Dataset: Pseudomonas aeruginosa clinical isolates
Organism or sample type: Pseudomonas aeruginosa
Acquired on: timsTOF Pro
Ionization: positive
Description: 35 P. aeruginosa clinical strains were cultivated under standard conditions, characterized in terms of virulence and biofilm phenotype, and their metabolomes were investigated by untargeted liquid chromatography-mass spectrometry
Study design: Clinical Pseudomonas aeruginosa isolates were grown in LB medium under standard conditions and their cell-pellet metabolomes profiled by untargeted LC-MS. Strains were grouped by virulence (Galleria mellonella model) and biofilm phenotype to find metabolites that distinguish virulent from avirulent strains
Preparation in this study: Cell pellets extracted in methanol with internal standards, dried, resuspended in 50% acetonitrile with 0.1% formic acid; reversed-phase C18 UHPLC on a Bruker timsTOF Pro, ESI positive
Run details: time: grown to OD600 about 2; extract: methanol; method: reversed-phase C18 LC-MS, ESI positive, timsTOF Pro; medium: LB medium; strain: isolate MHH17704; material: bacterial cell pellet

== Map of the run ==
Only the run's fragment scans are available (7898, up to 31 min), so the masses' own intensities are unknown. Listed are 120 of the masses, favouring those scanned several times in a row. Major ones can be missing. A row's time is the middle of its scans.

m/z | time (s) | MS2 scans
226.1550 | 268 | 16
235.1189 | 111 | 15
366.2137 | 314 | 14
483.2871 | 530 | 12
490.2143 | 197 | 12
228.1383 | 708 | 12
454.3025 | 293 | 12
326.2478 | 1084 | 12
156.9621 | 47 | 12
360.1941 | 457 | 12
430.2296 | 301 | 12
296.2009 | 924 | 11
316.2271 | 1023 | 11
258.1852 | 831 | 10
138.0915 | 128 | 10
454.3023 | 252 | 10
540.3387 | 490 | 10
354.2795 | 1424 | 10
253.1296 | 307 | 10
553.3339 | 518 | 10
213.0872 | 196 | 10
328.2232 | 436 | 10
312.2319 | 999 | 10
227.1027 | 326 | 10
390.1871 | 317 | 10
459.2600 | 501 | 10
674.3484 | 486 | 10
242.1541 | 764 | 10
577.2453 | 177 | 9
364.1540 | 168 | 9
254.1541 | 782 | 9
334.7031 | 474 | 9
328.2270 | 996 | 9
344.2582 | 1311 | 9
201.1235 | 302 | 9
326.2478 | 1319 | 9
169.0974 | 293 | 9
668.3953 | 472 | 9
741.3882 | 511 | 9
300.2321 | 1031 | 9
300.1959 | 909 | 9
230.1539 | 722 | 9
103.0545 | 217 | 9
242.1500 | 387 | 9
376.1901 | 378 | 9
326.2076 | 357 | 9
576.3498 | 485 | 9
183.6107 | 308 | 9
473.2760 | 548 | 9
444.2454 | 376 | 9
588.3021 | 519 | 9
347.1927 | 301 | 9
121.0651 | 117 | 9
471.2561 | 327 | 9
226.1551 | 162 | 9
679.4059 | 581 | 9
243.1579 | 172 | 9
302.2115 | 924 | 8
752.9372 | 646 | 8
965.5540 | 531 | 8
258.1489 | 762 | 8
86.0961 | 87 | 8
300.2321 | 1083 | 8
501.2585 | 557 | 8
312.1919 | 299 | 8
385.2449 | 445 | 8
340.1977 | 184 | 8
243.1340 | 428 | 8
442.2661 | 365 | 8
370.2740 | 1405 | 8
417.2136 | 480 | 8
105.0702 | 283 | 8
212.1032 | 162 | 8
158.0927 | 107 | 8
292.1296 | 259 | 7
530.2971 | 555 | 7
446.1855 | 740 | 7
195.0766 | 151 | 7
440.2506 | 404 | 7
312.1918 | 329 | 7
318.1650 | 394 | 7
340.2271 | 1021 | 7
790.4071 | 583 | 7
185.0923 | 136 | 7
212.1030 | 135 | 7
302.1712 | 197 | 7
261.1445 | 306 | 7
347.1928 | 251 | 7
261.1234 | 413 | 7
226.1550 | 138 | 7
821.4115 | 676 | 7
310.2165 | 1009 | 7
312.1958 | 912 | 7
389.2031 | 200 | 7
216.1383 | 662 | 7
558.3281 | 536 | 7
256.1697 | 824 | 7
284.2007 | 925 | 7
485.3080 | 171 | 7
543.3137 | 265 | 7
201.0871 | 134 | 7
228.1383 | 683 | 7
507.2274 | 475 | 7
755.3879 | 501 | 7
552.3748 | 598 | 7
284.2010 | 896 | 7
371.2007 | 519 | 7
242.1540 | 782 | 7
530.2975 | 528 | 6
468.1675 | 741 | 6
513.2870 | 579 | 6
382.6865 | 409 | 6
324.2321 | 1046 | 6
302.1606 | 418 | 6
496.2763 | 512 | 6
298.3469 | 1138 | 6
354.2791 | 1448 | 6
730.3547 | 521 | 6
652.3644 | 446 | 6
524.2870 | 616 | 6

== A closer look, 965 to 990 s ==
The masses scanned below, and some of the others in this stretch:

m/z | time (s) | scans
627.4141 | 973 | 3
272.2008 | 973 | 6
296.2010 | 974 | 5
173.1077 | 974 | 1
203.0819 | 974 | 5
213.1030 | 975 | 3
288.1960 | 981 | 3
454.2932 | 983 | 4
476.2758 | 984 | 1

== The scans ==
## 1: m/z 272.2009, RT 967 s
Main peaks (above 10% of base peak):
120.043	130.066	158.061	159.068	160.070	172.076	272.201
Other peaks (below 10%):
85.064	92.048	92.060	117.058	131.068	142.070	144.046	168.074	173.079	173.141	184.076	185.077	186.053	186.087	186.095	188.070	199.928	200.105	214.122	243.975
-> Likely formula C18H25NO ([M+H]+, ion C18H26NO+). This scan alone may not settle the call. Estimated probability 0.79.
Possible structures for C18H25NO [M+H]+ (probability): 2-Nonylquinolin-4(1h)-One, CCCCCCCCCc1cc(=O)c2ccccc2[nH]1: 12%; other: 88%
Peaks: 85.064 C5H9O+; 130.066 C9H8N+; 158.061 C10H8NO+; 159.068 C10H9NO+•; 172.076 C11H10NO+; 214.122 C14H16NO+; 272.201 C18H26NO+ precursor

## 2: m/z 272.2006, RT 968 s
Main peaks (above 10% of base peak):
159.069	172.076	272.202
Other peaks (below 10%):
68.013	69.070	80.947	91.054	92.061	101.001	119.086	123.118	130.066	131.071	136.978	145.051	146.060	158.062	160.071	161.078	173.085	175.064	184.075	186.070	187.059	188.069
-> Likely 2-Nonylquinolin-4(1h)-One, CCCCCCCCCc1cc(=O)c2ccccc2[nH]1 (C18H25NO, [M+H]+). Estimated probability 0.70.
Possible structures for C18H25NO [M+H]+ (probability): 2-Nonylquinolin-4(1h)-One, CCCCCCCCCc1cc(=O)c2ccccc2[nH]1: 70%; other: 30%
Peaks: 68.013 C3H2NO+; 69.070 C5H9+; 91.054 C7H7+; 119.086 C9H11+; 123.118 C9H15+; 130.066 C9H8N+; 146.060 C9H8NO+; 159.069 C10H9NO+•; 172.076 C11H10NO+; 272.202 C18H26NO+ precursor

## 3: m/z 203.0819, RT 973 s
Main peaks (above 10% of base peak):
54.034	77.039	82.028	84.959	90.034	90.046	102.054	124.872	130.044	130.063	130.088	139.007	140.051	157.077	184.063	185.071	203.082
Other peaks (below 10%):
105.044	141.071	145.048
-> Tentatively Vasicinone, O=c1c2ccccc2nc2n1CCC2O (C11H10N2O2, [M+H]+). Estimated probability 0.56. Class: Diazanaphthalenes.
Possible structures for C11H10N2O2 [M+H]+ (probability): Vasicinone, O=c1c2ccccc2nc2n1CCC2O: 56%; other: 44%
Peaks: 54.034 C3H4N+; 77.039 C6H5+; 82.028 C4H4NO+; 90.034 C6H4N+; 90.046 C7H6+•; 157.077 C10H9N2+; 184.063 C11H8N2O+•; 185.071 C11H9N2O+; 203.082 C11H11N2O2+ precursor

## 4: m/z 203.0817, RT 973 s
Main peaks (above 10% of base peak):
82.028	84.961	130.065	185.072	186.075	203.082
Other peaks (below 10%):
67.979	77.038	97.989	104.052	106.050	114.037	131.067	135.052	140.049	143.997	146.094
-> Likely Vasicinone, O=c1c2ccccc2nc2n1CCC2O (C11H10N2O2, [M+H]+). This scan alone may not settle the call. Estimated probability 0.82.
Possible structures for C11H10N2O2 [M+H]+ (probability): Vasicinone, O=c1c2ccccc2nc2n1CCC2O: 82%; other: 18%
Peaks: 82.028 C4H4NO+; 130.065 C9H8N+; 140.049 C10H6N+; 185.072 C11H9N2O+; 203.082 C11H11N2O2+ precursor

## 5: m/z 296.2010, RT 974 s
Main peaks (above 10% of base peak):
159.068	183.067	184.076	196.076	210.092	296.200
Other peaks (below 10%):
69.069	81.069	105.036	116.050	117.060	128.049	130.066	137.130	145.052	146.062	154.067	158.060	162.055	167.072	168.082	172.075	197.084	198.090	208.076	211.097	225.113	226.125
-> Fragments with one fitting formula: 130.066 C9H8N+, 116.050 C8H6N+.

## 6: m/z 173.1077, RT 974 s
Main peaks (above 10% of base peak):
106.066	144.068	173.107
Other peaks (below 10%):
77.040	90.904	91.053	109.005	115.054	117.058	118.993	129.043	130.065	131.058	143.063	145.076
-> Best ion formula, uncertain: C11H13N2+. Estimated probability 0.89.
Peaks: 106.066 C7H8N+; 115.054 C9H7+; 117.058 C8H7N+•; 130.065 C9H8N+; 144.068 C9H8N2+•; 145.076 C9H9N2+; 173.107 C11H13N2+ precursor

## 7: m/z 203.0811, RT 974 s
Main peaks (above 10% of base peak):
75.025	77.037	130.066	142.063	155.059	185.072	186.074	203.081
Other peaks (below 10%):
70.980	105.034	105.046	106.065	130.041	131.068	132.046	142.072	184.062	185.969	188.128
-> Likely Vasicinone, O=c1c2ccccc2nc2n1CCC2O (C11H10N2O2, [M+H]+). This scan alone may not settle the call. Estimated probability 0.82.
Possible structures for C11H10N2O2 [M+H]+ (probability): Vasicinone, O=c1c2ccccc2nc2n1CCC2O: 82%; other: 18%
Peaks: 105.034 C7H5O+; 105.046 C6H5N2+; 106.065 C7H8N+; 130.066 C9H8N+; 132.046 C8H6NO+; 185.072 C11H9N2O+; 203.081 C11H11N2O2+ precursor

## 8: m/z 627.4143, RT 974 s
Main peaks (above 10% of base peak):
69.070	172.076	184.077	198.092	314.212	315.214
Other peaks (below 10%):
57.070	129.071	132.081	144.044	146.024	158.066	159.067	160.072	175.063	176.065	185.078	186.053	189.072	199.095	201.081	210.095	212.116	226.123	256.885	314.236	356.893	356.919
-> Possibly a dimer of the ion at 314.212. Fragments with one fitting formula: 159.067 C8H7N4+, 132.081 C9H10N+, 69.070 C5H9+, 57.070 C4H9+.

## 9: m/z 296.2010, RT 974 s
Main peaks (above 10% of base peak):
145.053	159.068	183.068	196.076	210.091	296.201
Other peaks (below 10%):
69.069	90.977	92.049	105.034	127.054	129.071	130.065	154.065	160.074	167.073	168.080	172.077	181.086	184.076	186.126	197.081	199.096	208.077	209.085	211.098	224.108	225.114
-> Best ion formula, uncertain: C20H26NO+. Estimated probability 0.81.
Peaks: 92.049 C6H6N+; 105.034 C7H5O+; 127.054 C10H7+; 129.071 C10H9+; 130.065 C9H8N+; 145.053 C9H7NO+•; 154.065 C11H8N+; 159.068 C10H9NO+•; 167.073 C12H9N+•; 172.077 C11H10NO+; 183.068 C12H9NO+•; 184.076 C12H10NO+; 196.076 C13H10NO+; 210.091 C14H12NO+; 224.108 C15H14NO+; 296.201 C20H26NO+ precursor

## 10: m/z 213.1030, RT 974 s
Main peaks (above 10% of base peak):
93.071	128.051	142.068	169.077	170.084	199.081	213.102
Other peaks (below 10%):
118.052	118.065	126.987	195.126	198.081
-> Likely Harmine, COc1ccc2c(c1)[nH]c1c(C)nccc12 (C13H12N2O, [M+H]+). This scan alone may not settle the call. Estimated probability 0.74.
Possible structures for C13H12N2O [M+H]+ (probability): Harmine, COc1ccc2c(c1)[nH]c1c(C)nccc12: 74%; other: 26%
Peaks: 118.065 C8H8N+; 169.077 C11H9N2+; 170.084 C11H10N2+•; 213.102 C13H13N2O+ precursor

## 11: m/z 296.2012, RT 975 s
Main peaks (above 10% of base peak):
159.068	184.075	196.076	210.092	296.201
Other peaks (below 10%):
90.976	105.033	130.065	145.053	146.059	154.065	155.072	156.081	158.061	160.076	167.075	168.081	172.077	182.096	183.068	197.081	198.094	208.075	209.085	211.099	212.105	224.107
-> Fragments with one fitting formula: 156.081 C11H10N+, 130.065 C9H8N+.

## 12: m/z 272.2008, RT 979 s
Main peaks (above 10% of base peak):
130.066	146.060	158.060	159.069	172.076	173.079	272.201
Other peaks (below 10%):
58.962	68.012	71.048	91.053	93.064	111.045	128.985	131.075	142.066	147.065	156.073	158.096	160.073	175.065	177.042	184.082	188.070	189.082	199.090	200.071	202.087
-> Likely formula C18H25NO ([M+H]+, ion C18H26NO+).

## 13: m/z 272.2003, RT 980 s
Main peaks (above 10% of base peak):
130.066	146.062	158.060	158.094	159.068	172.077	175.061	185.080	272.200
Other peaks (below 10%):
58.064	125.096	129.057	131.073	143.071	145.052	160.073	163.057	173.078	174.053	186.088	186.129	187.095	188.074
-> Likely formula C18H25NO ([M+H]+, ion C18H26NO+). This scan alone may not settle the call. Estimated probability 0.77.
Possible structures for C18H25NO [M+H]+ (probability): 2-Nonylquinolin-4(1h)-One, CCCCCCCCCc1cc(=O)c2ccccc2[nH]1: 12%; other: 88%
Peaks: 58.064 C3H8N+; 125.096 C8H13O+; 129.057 C9H7N+•; 130.066 C9H8N+; 145.052 C9H7NO+•; 158.060 C10H8NO+; 159.068 C10H9NO+•; 172.077 C11H10NO+; 272.200 C18H26NO+ precursor

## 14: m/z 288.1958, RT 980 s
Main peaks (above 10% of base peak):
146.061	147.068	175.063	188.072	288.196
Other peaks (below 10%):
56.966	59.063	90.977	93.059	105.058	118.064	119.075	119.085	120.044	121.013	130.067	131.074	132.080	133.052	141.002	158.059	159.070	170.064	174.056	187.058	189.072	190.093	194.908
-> The ion is C18H26NO2+. This scan alone may not settle the call. Estimated probability 0.96.
Peaks: 118.064 C8H8N+; 119.085 C9H11+; 120.044 C7H6NO+; 133.052 C8H7NO+•; 146.061 C9H8NO+; 147.068 C9H9NO+•; 174.056 C10H8NO2+; 175.063 C10H9NO2+•; 188.072 C11H10NO2+; 288.196 C18H26NO2+ precursor

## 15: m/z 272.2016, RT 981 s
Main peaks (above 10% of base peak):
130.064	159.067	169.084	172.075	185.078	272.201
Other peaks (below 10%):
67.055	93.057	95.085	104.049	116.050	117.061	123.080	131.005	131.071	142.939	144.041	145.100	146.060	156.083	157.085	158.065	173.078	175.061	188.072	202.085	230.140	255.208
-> Likely formula C18H25NO ([M+H]+, ion C18H26NO+).

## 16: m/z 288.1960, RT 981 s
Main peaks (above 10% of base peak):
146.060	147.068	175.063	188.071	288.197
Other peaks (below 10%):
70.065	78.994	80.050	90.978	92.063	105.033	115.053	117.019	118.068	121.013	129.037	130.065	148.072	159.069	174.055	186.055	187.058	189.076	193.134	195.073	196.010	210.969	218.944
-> The ion is C18H26NO2+. This scan alone may not settle the call. Estimated probability 0.96.
Peaks: 70.065 C4H8N+; 80.050 C5H6N+; 105.033 C7H5O+; 115.053 C9H7+; 130.065 C9H8N+; 146.060 C9H8NO+; 147.068 C9H9NO+•; 174.055 C10H8NO2+; 175.063 C10H9NO2+•; 188.071 C11H10NO2+; 288.197 C18H26NO2+ precursor

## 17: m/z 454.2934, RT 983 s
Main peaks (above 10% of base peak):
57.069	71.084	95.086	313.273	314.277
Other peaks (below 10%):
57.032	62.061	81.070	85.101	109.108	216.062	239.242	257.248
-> Lipid: LPE 16:0 (C21H44NO7P, [M+H]+). The spectrum gives chain length, not branching or attachment site.
Peaks: 57.069 C4H9+; 62.061 C2H8NO+; 81.070 C6H9+; 85.101 C6H13+; 95.086 C7H11+; 257.248 C16H33O2+; 313.273 C19H37O3+

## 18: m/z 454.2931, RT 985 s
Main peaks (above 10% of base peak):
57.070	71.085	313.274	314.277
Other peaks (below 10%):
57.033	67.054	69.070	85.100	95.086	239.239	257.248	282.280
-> Level 3: LPE 16:0 | C21H44NO7P | [M+H]+.
Peaks: 57.033 C3H5O+; 57.070 C4H9+; 67.054 C5H7+; 69.070 C5H9+; 71.085 C5H11+; 85.100 C6H13+; 95.086 C7H11+; 257.248 C16H33O2+; 282.280 C18H36NO+; 313.274 C19H37O3+

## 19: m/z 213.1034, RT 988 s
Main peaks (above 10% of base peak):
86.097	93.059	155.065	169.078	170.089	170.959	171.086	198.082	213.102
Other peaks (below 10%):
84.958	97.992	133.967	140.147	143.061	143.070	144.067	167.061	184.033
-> Mass differences fit C2H6O to 167.061. Fragments with one fitting formula: 143.061 C9H7N2+.

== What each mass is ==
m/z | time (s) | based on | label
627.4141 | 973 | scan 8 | unknown
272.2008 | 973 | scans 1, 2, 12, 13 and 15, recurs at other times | likely 2-Nonylquinolin-4(1h)-One, C18H25NO [M+H]+ (perhaps background, or a peak's tail)
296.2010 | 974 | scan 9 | tentatively C20H26NO+
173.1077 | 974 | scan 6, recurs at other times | tentatively C11H13N2+ (perhaps background, or a peak's tail)
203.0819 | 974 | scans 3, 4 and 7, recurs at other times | likely Vasicinone, C11H10N2O2 [M+H]+ (perhaps background, or a peak's tail)
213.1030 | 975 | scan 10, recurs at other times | likely Harmine, C13H12N2O [M+H]+ (perhaps background, or a peak's tail)
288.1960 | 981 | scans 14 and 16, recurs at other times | probably C18H26NO2+ (perhaps background, or a peak's tail)
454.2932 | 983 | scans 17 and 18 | LPE 16:0, C21H44NO7P [M+H]+
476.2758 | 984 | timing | probably [M+Na]+ of the molecule that gives 454.2932 (LPE 16:0)

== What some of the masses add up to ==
- At 983 s, 2 masses probably come from one molecule, LPE 16:0 (C21H44NO7P): 454.2932 [M+H]+ and 476.2758 [M+Na]+.